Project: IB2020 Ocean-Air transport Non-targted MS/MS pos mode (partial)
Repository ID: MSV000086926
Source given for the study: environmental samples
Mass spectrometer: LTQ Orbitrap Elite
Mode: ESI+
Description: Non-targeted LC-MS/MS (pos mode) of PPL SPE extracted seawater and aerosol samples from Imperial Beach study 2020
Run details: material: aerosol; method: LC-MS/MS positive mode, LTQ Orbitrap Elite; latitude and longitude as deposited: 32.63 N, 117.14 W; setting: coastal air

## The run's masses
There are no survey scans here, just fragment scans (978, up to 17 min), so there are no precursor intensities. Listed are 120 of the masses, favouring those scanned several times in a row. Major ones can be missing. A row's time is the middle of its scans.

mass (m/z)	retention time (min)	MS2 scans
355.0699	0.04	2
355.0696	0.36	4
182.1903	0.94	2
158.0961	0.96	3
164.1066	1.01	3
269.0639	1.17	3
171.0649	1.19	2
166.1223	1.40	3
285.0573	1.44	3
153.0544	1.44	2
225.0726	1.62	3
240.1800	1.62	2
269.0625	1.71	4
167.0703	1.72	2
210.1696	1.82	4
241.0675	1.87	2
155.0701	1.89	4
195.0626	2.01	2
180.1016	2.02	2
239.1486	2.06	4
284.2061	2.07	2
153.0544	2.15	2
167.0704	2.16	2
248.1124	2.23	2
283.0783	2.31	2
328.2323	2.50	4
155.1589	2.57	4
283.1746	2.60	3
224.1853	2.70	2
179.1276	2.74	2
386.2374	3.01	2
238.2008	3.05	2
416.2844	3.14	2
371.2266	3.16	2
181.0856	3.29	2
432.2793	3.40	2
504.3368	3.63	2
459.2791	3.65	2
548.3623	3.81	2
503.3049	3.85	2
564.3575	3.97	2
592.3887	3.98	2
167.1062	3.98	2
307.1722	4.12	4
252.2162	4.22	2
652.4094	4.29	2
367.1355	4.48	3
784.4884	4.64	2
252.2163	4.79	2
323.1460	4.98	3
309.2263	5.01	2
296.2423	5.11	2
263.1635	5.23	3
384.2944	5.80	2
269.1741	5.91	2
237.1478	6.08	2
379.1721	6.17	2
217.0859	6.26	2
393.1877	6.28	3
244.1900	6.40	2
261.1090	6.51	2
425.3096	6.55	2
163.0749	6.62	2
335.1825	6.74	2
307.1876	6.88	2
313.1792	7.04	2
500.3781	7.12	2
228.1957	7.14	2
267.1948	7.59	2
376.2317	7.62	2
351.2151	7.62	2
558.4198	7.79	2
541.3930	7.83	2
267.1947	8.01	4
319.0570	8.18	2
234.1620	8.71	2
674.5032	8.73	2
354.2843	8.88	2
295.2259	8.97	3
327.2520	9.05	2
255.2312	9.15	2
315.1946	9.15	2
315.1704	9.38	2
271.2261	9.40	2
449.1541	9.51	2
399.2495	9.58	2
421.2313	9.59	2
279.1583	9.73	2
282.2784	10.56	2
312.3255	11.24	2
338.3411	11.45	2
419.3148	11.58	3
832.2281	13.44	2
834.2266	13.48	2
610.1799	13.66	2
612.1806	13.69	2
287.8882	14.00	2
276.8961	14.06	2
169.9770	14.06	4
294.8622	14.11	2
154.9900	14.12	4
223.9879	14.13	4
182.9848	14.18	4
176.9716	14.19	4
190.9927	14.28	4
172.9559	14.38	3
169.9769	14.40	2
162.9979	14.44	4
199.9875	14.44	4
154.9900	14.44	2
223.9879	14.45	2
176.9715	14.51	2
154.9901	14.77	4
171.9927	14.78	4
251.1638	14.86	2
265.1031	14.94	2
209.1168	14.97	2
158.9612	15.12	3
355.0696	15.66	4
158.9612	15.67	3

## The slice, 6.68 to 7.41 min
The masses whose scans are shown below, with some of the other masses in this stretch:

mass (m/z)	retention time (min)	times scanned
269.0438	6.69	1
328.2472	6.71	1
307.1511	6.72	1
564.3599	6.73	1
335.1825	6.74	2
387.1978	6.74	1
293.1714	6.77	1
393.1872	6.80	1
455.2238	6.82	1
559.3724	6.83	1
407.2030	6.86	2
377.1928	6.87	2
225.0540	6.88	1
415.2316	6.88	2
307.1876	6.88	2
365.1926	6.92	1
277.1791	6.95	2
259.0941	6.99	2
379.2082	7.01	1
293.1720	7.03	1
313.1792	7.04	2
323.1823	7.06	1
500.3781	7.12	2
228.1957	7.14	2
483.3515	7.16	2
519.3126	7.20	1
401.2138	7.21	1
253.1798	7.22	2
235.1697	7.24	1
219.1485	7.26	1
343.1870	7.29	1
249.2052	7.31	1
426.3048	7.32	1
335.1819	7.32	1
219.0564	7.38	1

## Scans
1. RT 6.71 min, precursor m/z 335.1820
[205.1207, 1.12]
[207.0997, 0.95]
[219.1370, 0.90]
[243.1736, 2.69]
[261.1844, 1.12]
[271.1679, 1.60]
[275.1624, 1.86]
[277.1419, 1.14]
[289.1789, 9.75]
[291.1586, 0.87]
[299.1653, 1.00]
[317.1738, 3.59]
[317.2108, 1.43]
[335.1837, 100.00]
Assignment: No confident match or formula.

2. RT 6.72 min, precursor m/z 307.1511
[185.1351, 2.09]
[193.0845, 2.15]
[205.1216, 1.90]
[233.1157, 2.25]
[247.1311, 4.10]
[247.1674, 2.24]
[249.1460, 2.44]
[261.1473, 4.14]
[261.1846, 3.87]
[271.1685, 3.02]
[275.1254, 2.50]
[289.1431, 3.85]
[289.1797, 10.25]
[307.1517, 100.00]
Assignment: The ion is C15H24NaO5+. Another ion of the same compound would help confirm this.
Assigned peaks:
- 193.0845 = C11H13O3+
- 205.1216 = C13H17O2+
- 233.1157 = C14H17O3+
- 247.1311 = C15H19O3+
- 249.1460 = C13H22NaO3+
- 307.1517 = C15H24NaO5+ (precursor)

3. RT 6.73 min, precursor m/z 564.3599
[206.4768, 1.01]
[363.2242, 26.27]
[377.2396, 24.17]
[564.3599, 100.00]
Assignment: Likely formula C28H51N3O7 ([M+Na]+, ion C28H51N3NaO7+).
Assigned peaks:
- 363.2242 = C18H32N2NaO4+
- 377.2396 = C19H34N2NaO4+
- 564.3599 = C28H51N3NaO7+ (precursor)

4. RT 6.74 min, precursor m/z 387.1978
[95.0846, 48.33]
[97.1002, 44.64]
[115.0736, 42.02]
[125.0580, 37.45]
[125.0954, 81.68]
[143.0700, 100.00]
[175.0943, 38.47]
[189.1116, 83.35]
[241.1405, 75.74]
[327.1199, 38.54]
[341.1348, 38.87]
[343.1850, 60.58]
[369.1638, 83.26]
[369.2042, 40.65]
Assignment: Mass differences fit C6H10O4 to 241.1405. Fragments with one fitting formula: 143.0700 C7H11O3+, 125.0954 C8H13O+, 95.0846 C7H11+.

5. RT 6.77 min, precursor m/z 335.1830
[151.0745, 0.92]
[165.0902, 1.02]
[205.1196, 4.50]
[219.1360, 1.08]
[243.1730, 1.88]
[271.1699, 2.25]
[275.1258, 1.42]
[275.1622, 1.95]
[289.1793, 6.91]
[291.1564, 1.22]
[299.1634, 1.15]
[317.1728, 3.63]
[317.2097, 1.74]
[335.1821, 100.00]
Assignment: Ion formula probably C19H27O5+. A better scan would help confirm this.
Assigned peaks:
- 151.0745 = C9H11O2+
- 165.0902 = C10H13O2+
- 243.1730 = C17H23O+
- 275.1258 = C16H19O4+
- 275.1622 = C17H23O3+
- 289.1793 = C18H25O3+
- 299.1634 = C19H23O3+
- 317.1728 = C19H25O4+
- 335.1821 = C19H27O5+ (precursor)

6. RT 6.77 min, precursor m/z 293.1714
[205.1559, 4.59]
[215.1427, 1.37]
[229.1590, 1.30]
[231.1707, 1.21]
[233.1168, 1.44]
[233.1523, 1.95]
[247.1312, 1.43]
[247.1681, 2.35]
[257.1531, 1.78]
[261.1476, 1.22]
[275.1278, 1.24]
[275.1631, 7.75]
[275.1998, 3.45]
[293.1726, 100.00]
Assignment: Ion formula probably C15H26NaO4+. A better scan would help confirm this.

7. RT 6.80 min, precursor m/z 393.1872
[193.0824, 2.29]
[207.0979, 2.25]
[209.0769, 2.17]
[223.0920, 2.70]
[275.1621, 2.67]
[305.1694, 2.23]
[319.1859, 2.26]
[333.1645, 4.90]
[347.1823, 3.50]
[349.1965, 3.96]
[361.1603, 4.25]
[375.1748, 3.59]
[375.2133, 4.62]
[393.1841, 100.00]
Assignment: Mass differences fit CH4O to 361.1603, CO2 to 349.1965, CH2O2 to 347.1823, C2H2O3 to 319.1859.

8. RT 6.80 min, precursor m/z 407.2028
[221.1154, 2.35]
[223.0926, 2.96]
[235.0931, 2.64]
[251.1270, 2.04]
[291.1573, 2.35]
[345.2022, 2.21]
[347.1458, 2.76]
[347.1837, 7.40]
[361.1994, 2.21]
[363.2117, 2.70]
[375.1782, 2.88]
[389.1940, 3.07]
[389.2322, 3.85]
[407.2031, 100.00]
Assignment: Ion formula probably C20H32NaO7+.
Assigned peaks:
- 221.1154 = C13H17O3+
- 223.0926 = C10H16NaO4+
- 235.0931 = C11H16NaO4+
- 251.1270 = C14H19O4+
- 291.1573 = C17H23O4+
- 345.2022 = C19H30NaO4+
- 347.1458 = C17H24NaO6+
- 347.1837 = C20H27O5+
- 363.2117 = C19H32NaO5+
- 407.2031 = C20H32NaO7+ (precursor)

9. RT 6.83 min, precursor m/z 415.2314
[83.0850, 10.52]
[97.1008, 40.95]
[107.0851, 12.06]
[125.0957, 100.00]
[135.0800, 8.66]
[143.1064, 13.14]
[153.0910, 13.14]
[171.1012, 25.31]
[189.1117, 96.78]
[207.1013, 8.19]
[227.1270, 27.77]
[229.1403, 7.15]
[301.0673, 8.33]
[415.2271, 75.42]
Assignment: Candidate ion formulas, none certain: C21H35O8+, score 0.83. If right, neutral C21H34O8, [M+H]+. Under C21H35O8+: fragments: 227.1270 C12H19O4+, 207.1013 C12H15O3+, 189.1117 C9H17O4+, 171.1012 C9H15O3+, 153.0910 C9H13O2+, 143.1064 C8H15O2+, 135.0800 C9H11O+, 125.0957 C8H13O+, 107.0851 C8H11+, 97.1008 C7H13+, 83.0850 C6H11+.

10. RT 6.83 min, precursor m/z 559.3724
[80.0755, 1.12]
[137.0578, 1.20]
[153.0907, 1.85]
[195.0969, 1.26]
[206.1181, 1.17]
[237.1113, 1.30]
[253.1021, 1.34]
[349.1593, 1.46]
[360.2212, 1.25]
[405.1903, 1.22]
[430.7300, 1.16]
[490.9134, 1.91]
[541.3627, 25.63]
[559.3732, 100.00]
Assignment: Ion formula probably C32H51N2O6+.
Assigned peaks:
- 153.0907 = C9H13O2+
- 195.0969 = C6H15N2O5+
- 237.1113 = C13H17O4+
- 541.3627 = C32H49N2O5+
- 559.3732 = C32H51N2O6+ (precursor)

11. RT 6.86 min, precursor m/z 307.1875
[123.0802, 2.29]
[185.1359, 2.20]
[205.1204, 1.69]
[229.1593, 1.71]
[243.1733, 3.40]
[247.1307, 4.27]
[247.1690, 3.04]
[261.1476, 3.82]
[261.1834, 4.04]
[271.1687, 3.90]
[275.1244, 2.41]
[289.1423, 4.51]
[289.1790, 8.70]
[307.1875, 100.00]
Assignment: Ion formula probably C16H28NaO4+. Another ion of the same compound would help confirm this.

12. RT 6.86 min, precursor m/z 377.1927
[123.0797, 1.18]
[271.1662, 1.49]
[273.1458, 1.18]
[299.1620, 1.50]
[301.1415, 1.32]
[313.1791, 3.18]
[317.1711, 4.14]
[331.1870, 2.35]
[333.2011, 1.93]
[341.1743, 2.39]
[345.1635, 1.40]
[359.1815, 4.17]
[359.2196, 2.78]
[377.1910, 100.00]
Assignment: Ion formula probably C19H30NaO6+. A better scan would help confirm this.
Assigned peaks:
- 123.0797 = C8H11O+
- 271.1662 = C16H24NaO2+
- 273.1458 = C15H22NaO3+
- 317.1711 = C17H26NaO4+
- 331.1870 = C18H28NaO4+
- 359.1815 = C19H28NaO5+
- 377.1910 = C19H30NaO6+ (precursor)

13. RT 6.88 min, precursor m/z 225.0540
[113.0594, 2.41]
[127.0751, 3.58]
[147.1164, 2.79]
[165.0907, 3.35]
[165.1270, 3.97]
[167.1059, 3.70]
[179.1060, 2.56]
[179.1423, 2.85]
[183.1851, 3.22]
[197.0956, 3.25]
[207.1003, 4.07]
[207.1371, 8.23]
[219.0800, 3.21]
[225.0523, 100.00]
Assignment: Fragments with one fitting formula: 127.0751 C7H11O2+, 113.0594 C6H9O2+.

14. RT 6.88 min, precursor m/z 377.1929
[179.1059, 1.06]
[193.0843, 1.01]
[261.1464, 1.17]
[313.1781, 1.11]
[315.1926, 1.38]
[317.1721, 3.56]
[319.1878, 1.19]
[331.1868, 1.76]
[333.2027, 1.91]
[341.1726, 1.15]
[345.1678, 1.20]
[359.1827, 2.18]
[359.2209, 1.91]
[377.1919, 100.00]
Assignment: Ion formula probably C19H30NaO6+.
Assigned peaks:
- 179.1059 = C11H15O2+
- 193.0843 = C11H13O3+
- 315.1926 = C18H28NaO3+
- 317.1721 = C17H26NaO4+
- 331.1868 = C18H28NaO4+
- 333.2027 = C18H30NaO4+
- 359.1827 = C19H28NaO5+
- 377.1919 = C19H30NaO6+ (precursor)

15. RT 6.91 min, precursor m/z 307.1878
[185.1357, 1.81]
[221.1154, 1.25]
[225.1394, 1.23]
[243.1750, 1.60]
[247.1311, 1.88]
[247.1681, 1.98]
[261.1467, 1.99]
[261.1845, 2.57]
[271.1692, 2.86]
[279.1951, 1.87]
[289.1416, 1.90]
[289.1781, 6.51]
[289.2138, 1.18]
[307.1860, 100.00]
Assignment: Mass differences fit H2O to 289.1781, C2H6O to 261.1467.

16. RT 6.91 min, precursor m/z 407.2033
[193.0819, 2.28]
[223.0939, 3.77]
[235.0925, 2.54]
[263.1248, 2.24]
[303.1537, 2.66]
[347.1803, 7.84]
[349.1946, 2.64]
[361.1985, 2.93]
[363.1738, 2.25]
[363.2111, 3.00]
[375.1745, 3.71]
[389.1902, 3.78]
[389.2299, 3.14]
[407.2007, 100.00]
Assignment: Likely formula C20H32O7 ([M+Na]+, ion C20H32NaO7+).
Assigned peaks:
- 193.0819 = C9H14NaO3+
- 223.0939 = C10H16NaO4+
- 235.0925 = C11H16NaO4+
- 263.1248 = C13H20NaO4+
- 407.2007 = C20H32NaO7+ (precursor)

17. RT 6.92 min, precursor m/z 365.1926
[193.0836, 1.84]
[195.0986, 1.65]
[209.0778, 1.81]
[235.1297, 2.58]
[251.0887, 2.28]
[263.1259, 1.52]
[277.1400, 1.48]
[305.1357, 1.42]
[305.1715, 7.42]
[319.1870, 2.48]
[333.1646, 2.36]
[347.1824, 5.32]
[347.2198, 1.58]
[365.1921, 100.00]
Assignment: Ion formula probably C18H30NaO6+.
Assigned peaks:
- 193.0836 = C9H14NaO3+
- 195.0986 = C9H16NaO3+
- 209.0778 = C9H14NaO4+
- 235.1297 = C12H20NaO3+
- 251.0887 = C11H16NaO5+
- 263.1259 = C15H19O4+
- 277.1400 = C14H22NaO4+
- 305.1357 = C15H22NaO5+
- 305.1715 = C16H26NaO4+
- 319.1870 = C17H28NaO4+
- 347.1824 = C18H28NaO5+
- 365.1921 = C18H30NaO6+ (precursor)

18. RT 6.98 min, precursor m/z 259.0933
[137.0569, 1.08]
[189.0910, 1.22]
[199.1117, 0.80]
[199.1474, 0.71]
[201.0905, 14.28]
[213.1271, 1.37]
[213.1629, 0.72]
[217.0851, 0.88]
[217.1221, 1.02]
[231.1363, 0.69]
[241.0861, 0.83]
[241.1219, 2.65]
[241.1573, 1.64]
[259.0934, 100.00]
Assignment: Ion formula probably C13H16NaO4+.
Assigned peaks:
- 137.0569 = C6H10NaO2+
- 189.0910 = C12H13O2+
- 201.0905 = C13H13O2+
- 217.0851 = C13H13O3+
- 259.0934 = C13H16NaO4+ (precursor)

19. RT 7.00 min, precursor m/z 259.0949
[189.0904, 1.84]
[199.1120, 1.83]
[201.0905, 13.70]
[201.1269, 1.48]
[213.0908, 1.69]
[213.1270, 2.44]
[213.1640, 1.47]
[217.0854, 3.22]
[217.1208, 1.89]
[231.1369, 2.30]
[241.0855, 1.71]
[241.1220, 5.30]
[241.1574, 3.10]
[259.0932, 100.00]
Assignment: Mass differences fit C2H2O to 217.0854.

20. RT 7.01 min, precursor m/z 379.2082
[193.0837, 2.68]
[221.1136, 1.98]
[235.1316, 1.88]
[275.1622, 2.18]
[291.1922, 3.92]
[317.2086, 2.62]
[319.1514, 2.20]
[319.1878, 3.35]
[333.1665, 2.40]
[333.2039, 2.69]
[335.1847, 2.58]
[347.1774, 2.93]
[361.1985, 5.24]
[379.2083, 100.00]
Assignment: Ion formula probably C19H32NaO6+.

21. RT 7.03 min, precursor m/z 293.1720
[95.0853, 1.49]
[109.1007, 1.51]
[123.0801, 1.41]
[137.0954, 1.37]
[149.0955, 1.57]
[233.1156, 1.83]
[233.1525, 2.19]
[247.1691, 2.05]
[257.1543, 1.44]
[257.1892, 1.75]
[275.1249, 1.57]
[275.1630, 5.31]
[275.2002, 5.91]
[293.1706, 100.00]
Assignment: Likely formula C15H26O4 ([M+Na]+, ion C15H26NaO4+). A better scan would help confirm this.
Assigned peaks:
- 95.0853 = C7H11+
- 109.1007 = C8H13+
- 123.0801 = C8H11O+
- 137.0954 = C9H13O+
- 149.0955 = C10H13O+
- 233.1525 = C15H21O2+
- 293.1706 = C15H26NaO4+ (precursor)

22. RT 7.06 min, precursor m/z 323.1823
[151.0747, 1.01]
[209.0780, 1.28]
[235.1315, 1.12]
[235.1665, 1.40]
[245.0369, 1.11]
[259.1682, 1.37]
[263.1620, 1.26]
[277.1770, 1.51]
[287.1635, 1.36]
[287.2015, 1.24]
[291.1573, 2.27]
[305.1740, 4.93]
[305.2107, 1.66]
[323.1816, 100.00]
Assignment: Ion formula probably C16H28NaO5+. A better scan would help confirm this.

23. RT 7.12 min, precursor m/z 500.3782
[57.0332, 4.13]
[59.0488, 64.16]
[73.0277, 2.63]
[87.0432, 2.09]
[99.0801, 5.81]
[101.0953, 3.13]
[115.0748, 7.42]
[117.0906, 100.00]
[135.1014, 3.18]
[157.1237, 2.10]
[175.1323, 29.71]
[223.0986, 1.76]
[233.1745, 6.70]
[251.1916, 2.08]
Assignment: Likely PPG (8), CC(O)COC(C)COC(C)COC(C)COC(C)COC(C)COC(C)COC(C)CO (C24H50O9, [M+NH4]+). Class: Organooxygen compounds.
Assigned peaks:
- 57.0332 = C3H5O+
- 59.0488 = C3H7O+
- 99.0801 = C6H11O+
- 115.0748 = C6H11O2+
- 117.0906 = C6H13O2+
- 175.1323 = C9H19O3+
- 233.1745 = C12H25O4+
Structure candidates for C24H50O9 [M+NH4]+, most likely first:
- PPG (8), CC(O)COC(C)COC(C)COC(C)COC(C)COC(C)COC(C)COC(C)CO: 71%
- CC(O)COC(C)COC(C)COC(C)COCC(C)OCC(C)OCC(C)OCC(C)O: 6%
- other: 23%

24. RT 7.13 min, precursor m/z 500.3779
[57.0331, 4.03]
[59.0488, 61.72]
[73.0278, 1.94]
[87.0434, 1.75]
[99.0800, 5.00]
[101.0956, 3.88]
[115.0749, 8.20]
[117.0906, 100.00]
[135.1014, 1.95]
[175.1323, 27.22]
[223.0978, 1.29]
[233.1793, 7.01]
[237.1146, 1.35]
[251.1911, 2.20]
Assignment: Likely PPG (8), CC(O)COC(C)COC(C)COC(C)COC(C)COC(C)COC(C)COC(C)CO (C24H50O9, [M+NH4]+). Class: Organooxygen compounds.
Assigned peaks:
- 57.0331 = C3H5O+
- 59.0488 = C3H7O+
- 99.0800 = C6H11O+
- 115.0749 = C6H11O2+
- 117.0906 = C6H13O2+
- 175.1323 = C9H19O3+
Structure candidates for C24H50O9 [M+NH4]+, most likely first:
- PPG (8), CC(O)COC(C)COC(C)COC(C)COC(C)COC(C)COC(C)COC(C)CO: 72%
- CC(O)COC(C)COC(C)COC(C)COCC(C)OCC(C)OCC(C)OCC(C)O: 6%
- other: 22%

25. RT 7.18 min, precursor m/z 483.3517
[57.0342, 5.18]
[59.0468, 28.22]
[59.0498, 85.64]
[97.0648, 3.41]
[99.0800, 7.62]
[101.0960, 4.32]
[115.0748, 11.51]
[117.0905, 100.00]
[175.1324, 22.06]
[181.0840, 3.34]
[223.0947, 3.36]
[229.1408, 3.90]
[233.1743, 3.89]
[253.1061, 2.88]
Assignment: Appears at about the same time as scan 23, and the two masses fit one molecule, C24H50O9, as [M+NH4]+ there and [M+H]+ here. [M+H]+ of C24H50O9; best candidate, uncertain: PPG (8), CC(O)COC(C)COC(C)COC(C)COC(C)COC(C)COC(C)COC(C)CO. Class: Organooxygen compounds.
Assigned peaks:
- 57.0342 = C3H5O+
- 59.0498 = C3H7O+
- 99.0800 = C6H11O+
- 101.0960 = C6H13O+
- 115.0748 = C6H11O2+
- 117.0905 = C6H13O2+
- 175.1324 = C9H19O3+
Structure candidates for C24H50O9 [M+H]+, most likely first:
- PPG (8), CC(O)COC(C)COC(C)COC(C)COC(C)COC(C)COC(C)COC(C)CO: 66%
- other: 34%

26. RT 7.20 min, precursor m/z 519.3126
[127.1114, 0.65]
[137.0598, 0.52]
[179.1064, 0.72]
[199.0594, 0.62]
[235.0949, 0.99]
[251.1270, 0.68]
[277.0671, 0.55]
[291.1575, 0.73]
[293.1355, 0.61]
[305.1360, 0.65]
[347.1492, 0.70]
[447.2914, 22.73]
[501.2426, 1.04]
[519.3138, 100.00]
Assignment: Likely formula C24H48O10 ([M+Na]+, ion C24H48NaO10+). Class: Carboxylic acids and derivatives. A better scan would help confirm this.
Assigned peaks:
- 235.0949 = C13H15O4+
- 447.2914 = C21H44NaO8+
- 519.3138 = C24H48NaO10+ (precursor)
Structure candidates for C24H48O10 [M+Na]+, most likely first:
- CCCCCCCOCCOCCOCCOCCOCCOCCOCCOCCC(=O)O: 32%
- CC(O)COC(C)COC(C)COC(C)COC(C)COC(C)COC(C)COCCC(=O)O: 5%
- other: 63%

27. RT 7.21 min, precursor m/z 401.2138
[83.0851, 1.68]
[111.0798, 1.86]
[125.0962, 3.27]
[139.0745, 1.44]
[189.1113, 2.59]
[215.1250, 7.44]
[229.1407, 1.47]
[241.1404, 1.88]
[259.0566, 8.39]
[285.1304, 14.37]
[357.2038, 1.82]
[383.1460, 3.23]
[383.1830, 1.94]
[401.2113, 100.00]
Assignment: Fragments with one fitting formula: 111.0798 C7H11O+, 83.0851 C6H11+.

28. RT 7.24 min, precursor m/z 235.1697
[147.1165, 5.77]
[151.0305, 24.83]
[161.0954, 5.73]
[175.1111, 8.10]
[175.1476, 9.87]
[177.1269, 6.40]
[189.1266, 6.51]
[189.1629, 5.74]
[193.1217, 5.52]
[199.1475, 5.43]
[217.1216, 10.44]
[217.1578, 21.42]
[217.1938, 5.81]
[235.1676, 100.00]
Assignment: The ion is C15H23O2+.
Assigned peaks:
- 147.1165 = C11H15+
- 161.0954 = C11H13O+
- 175.1111 = C12H15O+
- 175.1476 = C13H19+
- 177.1269 = C12H17O+
- 189.1266 = C13H17O+
- 189.1629 = C14H21+
- 193.1217 = C12H17O2+
- 199.1475 = C15H19+
- 217.1578 = C15H21O+
- 235.1676 = C15H23O2+ (precursor)

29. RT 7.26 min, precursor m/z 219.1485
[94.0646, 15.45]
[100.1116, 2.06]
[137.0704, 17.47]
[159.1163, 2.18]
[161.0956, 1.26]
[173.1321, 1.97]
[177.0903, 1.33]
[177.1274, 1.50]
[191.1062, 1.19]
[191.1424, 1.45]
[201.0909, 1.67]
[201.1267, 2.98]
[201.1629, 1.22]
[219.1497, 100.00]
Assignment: Likely 1-cyclohexyl-3-phenylurea, O=C(Nc1ccccc1)NC1CCCCC1 (C13H18N2O, [M+H]+). Class: Benzene and substituted derivatives.
Assigned peaks:
- 94.0646 = C6H8N+
- 100.1116 = C6H14N+
- 137.0704 = C7H9N2O+
- 159.1163 = C12H15+
- 161.0956 = C11H13O+
- 177.1274 = C12H17O+
- 219.1497 = C13H19N2O+ (precursor)
Structure candidates for C13H18N2O [M+H]+, most likely first:
- 1-cyclohexyl-3-phenylurea, O=C(Nc1ccccc1)NC1CCCCC1: 76%
- other: 24%

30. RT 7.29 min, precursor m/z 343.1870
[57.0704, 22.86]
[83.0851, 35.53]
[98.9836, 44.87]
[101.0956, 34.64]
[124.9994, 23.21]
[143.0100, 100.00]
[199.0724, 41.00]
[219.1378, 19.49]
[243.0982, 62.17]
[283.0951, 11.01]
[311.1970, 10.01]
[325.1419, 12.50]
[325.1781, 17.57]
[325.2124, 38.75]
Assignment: [M+H]+ of C14H31O7P; a weak lead is bis(2-butoxyethyl) 2-hydroxyethyl phosphate, CCCCOCCOP(=O)(OCCO)OCCOCCCC or something close to it. Class: Organic phosphoric acids and derivatives.
Assigned peaks:
- 57.0704 = C4H9+
- 83.0851 = C6H11+
- 98.9836 = H4O4P+
- 101.0956 = C6H13O+
- 124.9994 = C2H6O4P+
- 143.0100 = C2H8O5P+
- 199.0724 = C6H16O5P+
- 243.0982 = C8H20O6P+
Structure candidates for C14H31O7P [M+H]+, most likely first:
- bis(2-butoxyethyl) 2-hydroxyethyl phosphate, CCCCOCCOP(=O)(OCCO)OCCOCCCC: 39%
- CCCCOCCOCCOP(=O)(O)OCCOCCCC (in silico): 4%
- other: 57%

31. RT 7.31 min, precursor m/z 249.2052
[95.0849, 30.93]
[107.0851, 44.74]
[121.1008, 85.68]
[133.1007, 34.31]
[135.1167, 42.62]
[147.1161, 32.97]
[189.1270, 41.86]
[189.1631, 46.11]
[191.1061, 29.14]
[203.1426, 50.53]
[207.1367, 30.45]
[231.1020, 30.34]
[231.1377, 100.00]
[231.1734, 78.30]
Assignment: Ion formula probably C13H29O4+. The call may need more than this one scan.

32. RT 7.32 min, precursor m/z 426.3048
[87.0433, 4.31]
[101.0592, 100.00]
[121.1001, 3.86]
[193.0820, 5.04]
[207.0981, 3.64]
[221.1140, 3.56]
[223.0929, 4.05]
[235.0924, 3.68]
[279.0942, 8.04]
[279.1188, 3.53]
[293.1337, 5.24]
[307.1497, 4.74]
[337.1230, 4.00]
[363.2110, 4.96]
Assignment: Likely formula C20H40O8 ([M+NH4]+, ion C20H44NO8+). A better scan would help confirm this.
Assigned peaks:
- 87.0433 = C4H7O2+
- 101.0592 = C5H9O2+
Structure candidates for C20H40O8 [M+NH4]+, most likely first:
- CC(=O)OCC(C)OCC(C)OCC(C)OCC(C)OCC(C)OCC(C)O (in silico): 10%
- CC(=O)OC(C)COC(C)COC(C)COC(C)COC(C)COC(C)CO (in silico): 3%
- other: 87%

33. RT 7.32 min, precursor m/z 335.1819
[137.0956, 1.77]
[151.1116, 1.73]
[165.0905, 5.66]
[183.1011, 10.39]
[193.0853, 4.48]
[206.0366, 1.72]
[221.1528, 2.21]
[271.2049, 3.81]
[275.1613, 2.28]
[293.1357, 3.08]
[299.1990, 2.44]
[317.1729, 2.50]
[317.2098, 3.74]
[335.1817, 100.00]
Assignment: Ion formula probably C17H28NaO5+. Another ion of the same compound would help confirm this.
Assigned peaks:
- 137.0956 = C9H13O+
- 151.1116 = C10H15O+
- 165.0905 = C10H13O2+
- 183.1011 = C10H15O3+
- 193.0853 = C11H13O3+
- 221.1528 = C14H21O2+
- 275.1613 = C15H24NaO3+
- 293.1357 = C14H22NaO5+
- 335.1817 = C17H28NaO5+ (precursor)

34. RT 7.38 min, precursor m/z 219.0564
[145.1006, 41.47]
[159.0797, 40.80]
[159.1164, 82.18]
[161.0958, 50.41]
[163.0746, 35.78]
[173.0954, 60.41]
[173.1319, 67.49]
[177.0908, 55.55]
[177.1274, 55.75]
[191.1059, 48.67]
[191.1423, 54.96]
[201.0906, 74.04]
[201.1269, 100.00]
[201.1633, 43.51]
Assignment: Ion formula probably C12H12O2P+. A better scan would help confirm this.

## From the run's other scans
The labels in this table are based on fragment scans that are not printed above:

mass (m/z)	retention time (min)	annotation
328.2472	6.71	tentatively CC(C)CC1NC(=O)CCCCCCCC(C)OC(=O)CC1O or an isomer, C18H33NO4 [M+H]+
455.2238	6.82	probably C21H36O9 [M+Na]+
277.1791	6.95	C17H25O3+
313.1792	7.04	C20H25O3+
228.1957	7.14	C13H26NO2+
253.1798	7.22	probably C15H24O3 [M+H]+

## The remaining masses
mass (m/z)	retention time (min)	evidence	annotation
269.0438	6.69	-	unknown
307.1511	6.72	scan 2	probably C15H24NaO5+
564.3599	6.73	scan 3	probably C28H51N3O7 [M+Na]+
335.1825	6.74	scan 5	tentatively C19H27O5+
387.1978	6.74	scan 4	unknown
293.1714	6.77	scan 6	tentatively C15H26NaO4+
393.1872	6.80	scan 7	unknown
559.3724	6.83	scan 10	tentatively C32H51N2O6+
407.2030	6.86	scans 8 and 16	probably C20H32O7 [M+Na]+
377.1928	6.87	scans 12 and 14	tentatively C19H30NaO6+
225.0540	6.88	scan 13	unknown
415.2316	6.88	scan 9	unknown
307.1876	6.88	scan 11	tentatively C16H28NaO4+
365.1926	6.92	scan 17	tentatively C18H30NaO6+
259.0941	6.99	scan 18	tentatively C13H16NaO4+
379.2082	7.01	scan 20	tentatively C19H32NaO6+
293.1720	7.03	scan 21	probably C15H26O4 [M+Na]+
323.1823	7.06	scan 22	tentatively C16H28NaO5+
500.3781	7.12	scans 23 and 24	likely PPG (8), C24H50O9 [M+NH4]+, usually a lab contaminant
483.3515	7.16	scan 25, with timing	probably [M+H]+ of the molecule that gives 500.3781 (likely PPG (8)), usually a lab contaminant
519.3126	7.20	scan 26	probably C24H48O10 [M+Na]+
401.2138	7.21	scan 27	unknown
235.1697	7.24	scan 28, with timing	probably [M+H-H2O]+ of the molecule that gives 253.1798 (C15H24O3)
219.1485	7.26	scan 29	likely 1-cyclohexyl-3-phenylurea, C13H18N2O [M+H]+
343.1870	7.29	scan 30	tentatively bis(2-butoxyethyl) 2-hydroxyethyl phosphate or an isomer, C14H31O7P [M+H]+, usually a lab contaminant
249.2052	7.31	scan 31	tentatively C13H29O4+
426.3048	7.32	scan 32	probably C20H40O8 [M+NH4]+
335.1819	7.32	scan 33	tentatively C17H28NaO5+
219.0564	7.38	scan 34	tentatively C12H12O2P+

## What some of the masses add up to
- At 7.12 min, 2 masses probably come from one molecule, likely PPG (8) (C24H50O9), usually a lab contaminant: 500.3781 [M+NH4]+ and 483.3515 [M+H]+.
- At 7.22 min, 2 masses probably come from one molecule, C15H24O3: 253.1798 [M+H]+ and 235.1697 [M+H-H2O]+.